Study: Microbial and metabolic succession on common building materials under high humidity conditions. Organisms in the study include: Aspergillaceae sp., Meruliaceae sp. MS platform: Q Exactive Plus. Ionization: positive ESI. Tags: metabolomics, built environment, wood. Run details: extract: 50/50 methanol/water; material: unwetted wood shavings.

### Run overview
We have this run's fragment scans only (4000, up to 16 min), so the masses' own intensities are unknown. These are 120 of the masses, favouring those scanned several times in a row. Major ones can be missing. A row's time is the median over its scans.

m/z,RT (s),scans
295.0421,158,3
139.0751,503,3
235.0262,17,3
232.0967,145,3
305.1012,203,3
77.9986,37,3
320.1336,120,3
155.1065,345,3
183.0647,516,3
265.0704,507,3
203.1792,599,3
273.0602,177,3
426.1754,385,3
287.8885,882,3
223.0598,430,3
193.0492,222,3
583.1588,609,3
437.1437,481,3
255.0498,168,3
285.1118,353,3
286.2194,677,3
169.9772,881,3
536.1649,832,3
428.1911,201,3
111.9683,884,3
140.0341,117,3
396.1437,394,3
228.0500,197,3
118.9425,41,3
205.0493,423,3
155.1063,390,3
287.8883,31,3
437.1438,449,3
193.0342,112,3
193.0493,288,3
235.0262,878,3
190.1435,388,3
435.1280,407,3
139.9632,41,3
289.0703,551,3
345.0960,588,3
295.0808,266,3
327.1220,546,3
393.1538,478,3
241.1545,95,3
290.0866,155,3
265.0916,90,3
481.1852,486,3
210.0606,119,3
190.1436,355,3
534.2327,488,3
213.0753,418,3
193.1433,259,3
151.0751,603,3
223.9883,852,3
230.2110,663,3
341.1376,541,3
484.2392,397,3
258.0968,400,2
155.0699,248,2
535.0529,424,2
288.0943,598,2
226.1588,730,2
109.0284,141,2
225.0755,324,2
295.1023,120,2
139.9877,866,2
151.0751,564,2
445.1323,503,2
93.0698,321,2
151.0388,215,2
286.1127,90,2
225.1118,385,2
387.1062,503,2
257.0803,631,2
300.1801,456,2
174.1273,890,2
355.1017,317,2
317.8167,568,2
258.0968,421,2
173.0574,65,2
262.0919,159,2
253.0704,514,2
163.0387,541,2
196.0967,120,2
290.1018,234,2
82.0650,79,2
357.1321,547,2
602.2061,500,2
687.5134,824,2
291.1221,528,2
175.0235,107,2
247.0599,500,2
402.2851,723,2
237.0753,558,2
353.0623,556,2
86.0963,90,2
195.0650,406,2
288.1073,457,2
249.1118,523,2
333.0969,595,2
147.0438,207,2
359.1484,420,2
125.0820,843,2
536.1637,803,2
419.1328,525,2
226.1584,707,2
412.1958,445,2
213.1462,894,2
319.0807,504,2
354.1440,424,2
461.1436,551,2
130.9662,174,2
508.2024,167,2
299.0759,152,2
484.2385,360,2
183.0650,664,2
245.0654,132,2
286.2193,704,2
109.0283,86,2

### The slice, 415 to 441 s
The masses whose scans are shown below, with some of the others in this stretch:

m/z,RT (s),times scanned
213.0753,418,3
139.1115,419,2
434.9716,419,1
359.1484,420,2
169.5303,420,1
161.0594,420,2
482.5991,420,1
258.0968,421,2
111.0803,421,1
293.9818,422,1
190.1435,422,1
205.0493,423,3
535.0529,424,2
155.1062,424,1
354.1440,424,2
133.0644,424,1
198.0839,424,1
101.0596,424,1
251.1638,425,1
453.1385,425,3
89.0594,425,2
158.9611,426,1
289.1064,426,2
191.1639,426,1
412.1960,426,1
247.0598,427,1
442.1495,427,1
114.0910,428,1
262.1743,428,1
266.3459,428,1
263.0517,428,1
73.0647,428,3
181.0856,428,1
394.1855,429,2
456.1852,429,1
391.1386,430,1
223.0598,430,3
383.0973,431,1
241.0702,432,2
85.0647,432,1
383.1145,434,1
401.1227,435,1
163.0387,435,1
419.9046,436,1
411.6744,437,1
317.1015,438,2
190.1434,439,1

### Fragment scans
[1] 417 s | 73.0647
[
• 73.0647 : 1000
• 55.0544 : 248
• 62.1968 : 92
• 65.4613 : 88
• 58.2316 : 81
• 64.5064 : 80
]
The ion is C4H9O+. Possibly formed in the source.

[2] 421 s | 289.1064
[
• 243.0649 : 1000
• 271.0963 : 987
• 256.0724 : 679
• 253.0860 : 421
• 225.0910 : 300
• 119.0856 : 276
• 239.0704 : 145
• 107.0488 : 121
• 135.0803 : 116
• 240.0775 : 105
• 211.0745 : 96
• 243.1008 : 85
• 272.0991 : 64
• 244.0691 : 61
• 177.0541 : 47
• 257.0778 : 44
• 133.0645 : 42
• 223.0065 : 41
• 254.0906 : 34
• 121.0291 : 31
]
Likely formula C16H16O5 ([M+H]+, ion C16H17O5+).
Assigned peaks:
  107.0488: C7H7O+
  119.0856: C9H11+
  133.0645: C9H9O+
  135.0803: C9H11O+
  177.0541: C10H9O3+
  211.0745: C14H11O2+ (loss of C2H6O3)
  225.0910: C15H13O2+ (loss of CH2O2 + H2O)
  239.0704: C15H11O3+
  240.0775: C15H12O3+•
  243.0649: C14H11O4+ (loss of C2H6O)
  243.1008: C15H15O3+ (loss of CH2O2)
  253.0860: C16H13O3+ (loss of 2 H2O)
  256.0724: C15H12O4+•
  271.0963: C16H15O4+ (loss of H2O)

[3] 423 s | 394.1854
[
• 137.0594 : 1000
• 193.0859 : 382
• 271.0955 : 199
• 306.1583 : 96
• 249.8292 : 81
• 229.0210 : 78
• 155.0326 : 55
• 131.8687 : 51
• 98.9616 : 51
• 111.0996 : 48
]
The ion is C20H28NO7+. This ion alone may not settle the call.
Assigned peaks:
  137.0594: C8H9O2+
  193.0859: C11H13O3+

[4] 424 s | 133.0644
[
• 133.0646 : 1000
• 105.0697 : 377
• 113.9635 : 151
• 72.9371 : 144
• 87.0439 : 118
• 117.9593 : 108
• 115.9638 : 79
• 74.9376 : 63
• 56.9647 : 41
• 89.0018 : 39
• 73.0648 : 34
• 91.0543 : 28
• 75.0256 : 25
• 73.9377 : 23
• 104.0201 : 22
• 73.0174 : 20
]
The ion is C9H9O+.

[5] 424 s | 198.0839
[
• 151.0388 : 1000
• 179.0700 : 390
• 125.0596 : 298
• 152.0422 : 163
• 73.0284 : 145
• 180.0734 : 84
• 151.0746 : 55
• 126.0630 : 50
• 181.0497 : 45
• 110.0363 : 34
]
Tentatively beta-Hydroxypropiovanillone, COc1cc(C(=O)CCO)ccc1O (C10H12O4, [M+H]+). The selected precursor is its M+1 isotope peak.

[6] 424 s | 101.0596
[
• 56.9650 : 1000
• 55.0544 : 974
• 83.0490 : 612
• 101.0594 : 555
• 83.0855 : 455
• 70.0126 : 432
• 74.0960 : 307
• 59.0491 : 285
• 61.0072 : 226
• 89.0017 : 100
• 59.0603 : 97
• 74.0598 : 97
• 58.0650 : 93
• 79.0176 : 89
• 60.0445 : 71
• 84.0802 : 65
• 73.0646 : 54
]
The ion is C5H9O2+. Possibly formed in the source.

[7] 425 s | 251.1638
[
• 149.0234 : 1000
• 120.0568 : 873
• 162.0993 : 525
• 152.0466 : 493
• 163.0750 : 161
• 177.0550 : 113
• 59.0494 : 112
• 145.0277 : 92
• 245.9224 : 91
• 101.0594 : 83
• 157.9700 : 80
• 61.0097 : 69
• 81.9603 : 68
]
Likely formula C15H22O3 ([M+H]+, ion C15H23O3+). Class: Benzene and substituted derivatives.
Assigned peaks:
  59.0494: C3H7O+
  101.0594: C5H9O2+
  120.0568: C8H8O+•
  152.0466: C8H8O3+•
  163.0750: C10H11O2+ (loss of C5H12O)

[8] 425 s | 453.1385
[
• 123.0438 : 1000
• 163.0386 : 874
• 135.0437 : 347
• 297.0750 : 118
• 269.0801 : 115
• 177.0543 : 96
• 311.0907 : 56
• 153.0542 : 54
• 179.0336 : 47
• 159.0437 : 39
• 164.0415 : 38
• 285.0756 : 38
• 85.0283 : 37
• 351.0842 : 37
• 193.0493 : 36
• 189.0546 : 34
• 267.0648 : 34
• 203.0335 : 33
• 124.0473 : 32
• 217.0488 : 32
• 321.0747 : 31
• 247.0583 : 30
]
[M+H]+ of C21H24O11; a weak lead is O=C(c1ccc(O)c(C2OC(CO)C(O)C(O)C2O)c1O)C(O)Cc1ccc(O)c(O)c1 or something close to it. Class: Linear 1,3-diarylpropanoids.
Assigned peaks:
  123.0438: C7H7O2+
  135.0437: C8H7O2+
  153.0542: C8H9O3+
  163.0386: C9H7O3+
  177.0543: C10H9O3+
  179.0336: C9H7O4+
  269.0801: C16H13O4+
  311.0907: C18H15O5+
Structure candidates for C21H24O11 [M+H]+, most likely first:
  O=C(c1ccc(O)c(C2OC(CO)C(O)C(O)C2O)c1O)C(O)Cc1ccc(O)c(O)c1, p=26%
  not listed, p=74%

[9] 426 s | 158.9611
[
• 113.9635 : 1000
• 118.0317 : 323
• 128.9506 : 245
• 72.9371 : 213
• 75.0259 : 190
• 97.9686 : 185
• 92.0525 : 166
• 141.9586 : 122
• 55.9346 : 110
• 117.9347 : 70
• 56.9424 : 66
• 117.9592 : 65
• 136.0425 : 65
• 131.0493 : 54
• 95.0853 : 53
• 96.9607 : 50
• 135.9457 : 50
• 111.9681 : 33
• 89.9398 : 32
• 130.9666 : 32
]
Reads as inorganic or metal-containing ion.

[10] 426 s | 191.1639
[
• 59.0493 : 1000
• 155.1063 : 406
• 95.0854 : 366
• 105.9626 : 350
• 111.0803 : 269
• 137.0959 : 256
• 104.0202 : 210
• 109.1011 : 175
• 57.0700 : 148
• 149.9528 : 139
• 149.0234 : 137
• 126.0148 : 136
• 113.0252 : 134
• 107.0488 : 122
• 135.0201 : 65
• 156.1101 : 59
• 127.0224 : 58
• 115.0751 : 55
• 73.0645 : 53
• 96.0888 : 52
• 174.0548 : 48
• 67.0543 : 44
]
Likely formula C10H22O3 ([M+H]+, ion C10H23O3+). Class: Organooxygen compounds.
Assigned peaks:
  57.0700: C4H9+
  59.0493: C3H7O+
  67.0543: C5H7+
  73.0645: C4H9O+
  95.0854: C7H11+
  109.1011: C8H13+
  111.0803: C7H11O+

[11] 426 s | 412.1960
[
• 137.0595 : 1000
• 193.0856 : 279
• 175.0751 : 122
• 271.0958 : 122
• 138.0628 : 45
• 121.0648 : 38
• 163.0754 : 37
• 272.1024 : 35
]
Likely formula C20H26O8 ([M+NH4]+, ion C20H30NO8+).
Assigned peaks:
  137.0595: C8H9O2+
  175.0751: C11H11O2+
  193.0856: C11H13O3+

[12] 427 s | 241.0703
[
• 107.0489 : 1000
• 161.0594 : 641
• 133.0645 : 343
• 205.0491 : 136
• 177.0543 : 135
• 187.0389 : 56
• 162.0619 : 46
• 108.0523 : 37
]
Tentatively Eucomic acid, O=C(O)CC(O)(Cc1ccc(O)cc1)C(=O)O (C11H12O6, [M+H]+). Class: Phenylpropanoic acids.
Assigned peaks:
  107.0489: C7H7O+
  133.0645: C9H9O+
  161.0594: C10H9O2+ (loss of CH4O4)
  177.0543: C10H9O3+ (loss of CH2O2 + H2O)
  187.0389: C11H7O3+ (loss of 3 H2O)
  205.0491: C11H9O4+ (loss of 2 H2O)
Structure candidates for C11H12O6 [M+H]+, most likely first:
  Eucomic acid, O=C(O)CC(O)(Cc1ccc(O)cc1)C(=O)O, p=62%
  2-hydroxy-2-[2-(4-hydroxyphenyl)ethyl]propanedioic acid, O=C(O)C(O)(CCc1ccc(O)cc1)C(=O)O, p=4%
  O=C(O)C(Cc1ccc(O)c(CO)c1)C(=O)O, p=3%
  not listed, p=31%

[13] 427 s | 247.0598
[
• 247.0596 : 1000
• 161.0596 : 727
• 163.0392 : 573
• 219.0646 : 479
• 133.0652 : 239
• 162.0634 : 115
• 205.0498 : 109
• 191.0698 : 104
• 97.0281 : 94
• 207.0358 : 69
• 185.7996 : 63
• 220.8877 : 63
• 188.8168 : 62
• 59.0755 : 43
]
Best ion formula, uncertain: C13H11O5+.
Assigned peaks:
  97.0281: C5H5O2+
  133.0652: C9H9O+
  161.0596: C10H9O2+ (loss of C3H2O3)
  163.0392: C9H7O3+ (loss of C4H4O2)
  191.0698: C11H11O3+ (loss of C2O2)
  205.0498: C11H9O4+ (loss of C2H2O)
  219.0646: C12H11O4+ (loss of CO)
  247.0596: precursor

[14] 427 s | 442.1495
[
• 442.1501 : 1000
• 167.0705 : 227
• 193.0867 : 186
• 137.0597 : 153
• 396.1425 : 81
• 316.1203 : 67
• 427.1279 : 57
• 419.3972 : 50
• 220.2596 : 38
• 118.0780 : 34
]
Best ion formula, uncertain: C23H24NO8+. This ion alone may not settle the call.
Assigned peaks:
  118.0780: C9H10+•
  137.0597: C8H9O2+
  167.0705: C9H11O3+
  396.1425: C22H22NO6+ (loss of CH2O2)
  442.1501: precursor

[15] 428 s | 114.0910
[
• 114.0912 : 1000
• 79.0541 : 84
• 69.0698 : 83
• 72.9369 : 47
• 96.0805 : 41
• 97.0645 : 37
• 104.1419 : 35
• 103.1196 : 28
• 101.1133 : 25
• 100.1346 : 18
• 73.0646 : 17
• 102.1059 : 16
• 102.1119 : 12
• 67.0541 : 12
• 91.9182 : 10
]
Likely formula C6H11NO ([M+H]+, ion C6H12NO+).
Assigned peaks:
  67.0541: C5H7+ (loss of CH5NO)
  69.0698: C5H9+ (loss of CH3NO)
  73.0646: C4H9O+ (loss of C2H3N)
  79.0541: C6H7+ (loss of H2O + NH3)
  96.0805: C6H10N+ (loss of H2O)
  97.0645: C6H9O+ (loss of NH3)
  114.0912: precursor
Structure candidates, most likely first:
  Caprolactam, OC1=NCCCCC1 as [M+H]+, p=14%
  Aminocaproic acid, NCCCCCC(=O)O as [M+H-H2O]+, p=5%
  not listed, p=81%

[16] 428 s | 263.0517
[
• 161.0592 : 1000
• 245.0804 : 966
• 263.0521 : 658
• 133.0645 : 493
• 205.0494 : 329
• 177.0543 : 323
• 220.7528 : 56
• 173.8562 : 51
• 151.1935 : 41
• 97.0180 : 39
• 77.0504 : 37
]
Comes out with scan 12, and the two masses fit one molecule, C11H12O6, as [M+H]+ there and [M+Na]+ here. So this ion is probably C11H12NaO6+.
Assigned peaks:
  133.0645: C9H9O+
  161.0592: C10H9O2+
  177.0543: C10H9O3+ (loss of CH3NaO3)
  205.0494: C11H9O4+
  263.0521: precursor

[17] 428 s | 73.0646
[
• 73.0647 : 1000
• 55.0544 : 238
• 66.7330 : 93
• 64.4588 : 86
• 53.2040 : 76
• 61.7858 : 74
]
The ion is C4H9O+. Possibly formed in the source.

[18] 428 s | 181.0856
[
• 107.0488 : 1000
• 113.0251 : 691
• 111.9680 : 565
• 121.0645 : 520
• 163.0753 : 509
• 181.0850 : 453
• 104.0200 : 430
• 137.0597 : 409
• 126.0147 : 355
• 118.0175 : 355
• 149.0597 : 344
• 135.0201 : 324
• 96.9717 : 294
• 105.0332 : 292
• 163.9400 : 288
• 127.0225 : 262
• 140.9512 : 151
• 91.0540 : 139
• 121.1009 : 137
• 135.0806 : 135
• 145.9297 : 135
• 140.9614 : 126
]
The ion is C10H13O3+.

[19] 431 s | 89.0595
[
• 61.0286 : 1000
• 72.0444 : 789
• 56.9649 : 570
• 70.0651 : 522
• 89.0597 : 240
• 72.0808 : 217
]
Losses from the precursor: C2H4 to 61.0286. By mass alone: 61.0286 C2H5O2+. No confident formula. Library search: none.

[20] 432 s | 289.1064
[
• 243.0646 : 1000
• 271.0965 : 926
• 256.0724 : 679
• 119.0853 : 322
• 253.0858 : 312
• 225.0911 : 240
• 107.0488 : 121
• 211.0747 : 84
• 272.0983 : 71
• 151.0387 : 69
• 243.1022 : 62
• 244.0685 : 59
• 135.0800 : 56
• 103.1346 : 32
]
Likely formula C16H16O5 ([M+H]+, ion C16H17O5+).
Assigned peaks:
  107.0488: C7H7O+
  119.0853: C9H11+
  135.0800: C9H11O+
  151.0387: C8H7O3+
  211.0747: C14H11O2+ (loss of C2H6O3)
  225.0911: C15H13O2+ (loss of CH2O2 + H2O)
  243.0646: C14H11O4+ (loss of C2H6O)
  243.1022: C15H15O3+ (loss of CH2O2)
  253.0858: C16H13O3+ (loss of 2 H2O)
  256.0724: C15H12O4+•
  271.0965: C16H15O4+ (loss of H2O)

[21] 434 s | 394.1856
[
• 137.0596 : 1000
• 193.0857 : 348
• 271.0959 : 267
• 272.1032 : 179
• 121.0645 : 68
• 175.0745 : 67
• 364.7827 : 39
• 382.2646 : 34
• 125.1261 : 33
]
Best ion formula, uncertain: C20H28NO7+.
Assigned peaks:
  121.0645: C8H9O+
  137.0596: C8H9O2+
  175.0745: C11H11O2+
  193.0857: C11H13O3+
  272.1032: C16H16O4+•

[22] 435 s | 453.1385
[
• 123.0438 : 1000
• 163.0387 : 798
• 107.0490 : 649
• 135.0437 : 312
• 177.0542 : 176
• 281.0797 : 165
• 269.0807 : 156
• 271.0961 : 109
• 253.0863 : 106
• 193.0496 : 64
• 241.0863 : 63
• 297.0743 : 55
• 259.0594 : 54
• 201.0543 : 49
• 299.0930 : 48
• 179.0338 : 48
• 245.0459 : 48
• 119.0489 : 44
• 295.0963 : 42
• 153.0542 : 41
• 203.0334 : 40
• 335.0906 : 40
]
[M+H]+ of C21H24O11; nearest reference O=C(c1ccc(O)c(C2OC(CO)C(O)C(O)C2O)c1O)C(O)Cc1ccc(O)c(O)c1, or a close isomer. The isomer O=C(Cc1ccc(O)c(O)c1)C(O)c1ccc(O)c(C2OC(CO)C(O)C(O)C2O)c1O fits about as well. (Phenylpropanoids and polyketides / Linear 1,3-diarylpropanoids).
Assigned peaks:
  123.0438: C7H7O2+
  135.0437: C8H7O2+
  153.0542: C8H9O3+
  163.0387: C9H7O3+
  177.0542: C10H9O3+
  193.0496: C10H9O4+
  259.0594: C14H11O5+
  269.0807: C16H13O4+

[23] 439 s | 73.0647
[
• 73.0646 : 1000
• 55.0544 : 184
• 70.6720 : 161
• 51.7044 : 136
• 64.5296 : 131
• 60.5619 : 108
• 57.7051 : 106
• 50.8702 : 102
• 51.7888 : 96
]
The ion is C4H9O+. Possibly formed in the source.

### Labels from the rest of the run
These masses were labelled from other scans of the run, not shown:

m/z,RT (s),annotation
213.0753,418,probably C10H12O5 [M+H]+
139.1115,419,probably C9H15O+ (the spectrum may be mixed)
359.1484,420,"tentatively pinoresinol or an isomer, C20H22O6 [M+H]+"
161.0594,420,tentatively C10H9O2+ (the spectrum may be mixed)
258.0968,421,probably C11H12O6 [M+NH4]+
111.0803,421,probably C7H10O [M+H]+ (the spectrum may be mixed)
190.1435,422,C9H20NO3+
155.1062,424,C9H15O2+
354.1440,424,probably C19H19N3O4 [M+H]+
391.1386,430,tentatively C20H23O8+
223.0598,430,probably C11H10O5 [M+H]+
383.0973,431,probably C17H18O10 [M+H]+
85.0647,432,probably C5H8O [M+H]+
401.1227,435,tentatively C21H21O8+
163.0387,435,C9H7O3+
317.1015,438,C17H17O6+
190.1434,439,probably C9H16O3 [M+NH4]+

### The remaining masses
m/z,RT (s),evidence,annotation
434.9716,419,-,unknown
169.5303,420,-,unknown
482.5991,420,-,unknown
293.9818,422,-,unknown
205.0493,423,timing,probably [M+H-2H2O]+ of the molecule that gives 258.0968 (C11H12O6)
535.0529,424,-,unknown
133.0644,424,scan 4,probably C9H9O+
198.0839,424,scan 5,perhaps an isotope peak of C10H13O4+
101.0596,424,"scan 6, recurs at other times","probably C5H9O2+ (perhaps background, or a peak's tail)"
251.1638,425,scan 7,probably C15H22O3 [M+H]+
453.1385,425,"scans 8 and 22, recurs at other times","tentatively O=C(c1ccc(O)c(C2OC(CO)C(O)C(O)C2O)c1O)C(O)Cc1ccc(O)c(O)c1 or an isomer, C21H24O11 [M+H]+ (perhaps background, or a peak's tail)"
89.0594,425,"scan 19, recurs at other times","unknown (perhaps background, or a peak's tail)"
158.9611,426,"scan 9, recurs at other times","probably an inorganic or metal-containing ion (perhaps background, or a peak's tail)"
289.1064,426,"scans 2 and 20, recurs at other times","probably C16H16O5 [M+H]+ (perhaps background, or a peak's tail)"
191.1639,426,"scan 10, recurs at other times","probably C10H22O3 [M+H]+ (perhaps background, or a peak's tail)"
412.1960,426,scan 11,probably C20H26O8 [M+NH4]+
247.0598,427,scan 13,tentatively C13H11O5+
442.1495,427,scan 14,tentatively C23H24NO8+
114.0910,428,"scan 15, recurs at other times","probably C6H11NO [M+H]+ (perhaps background, or a peak's tail)"
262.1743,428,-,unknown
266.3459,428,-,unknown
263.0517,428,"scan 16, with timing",probably [M+Na]+ of the molecule that gives 241.0702 (tentatively Eucomic acid)
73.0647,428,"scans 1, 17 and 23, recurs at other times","probably C4H9O+ (perhaps background, or a peak's tail)"
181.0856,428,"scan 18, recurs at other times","probably C10H13O3+ (perhaps background, or a peak's tail)"
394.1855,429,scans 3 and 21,probably C20H28NO7+
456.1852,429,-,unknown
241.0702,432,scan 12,"tentatively Eucomic acid, C11H12O6 [M+H]+"
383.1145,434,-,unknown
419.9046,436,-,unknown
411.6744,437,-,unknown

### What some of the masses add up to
- At 421 s, 2 masses probably come from one molecule, C11H12O6: 258.0968 [M+NH4]+ and 205.0493 [M+H-2H2O]+.
- At 432 s, 2 masses probably come from one molecule, tentatively Eucomic acid (C11H12O6): 241.0702 [M+H]+ and 263.0517 [M+Na]+.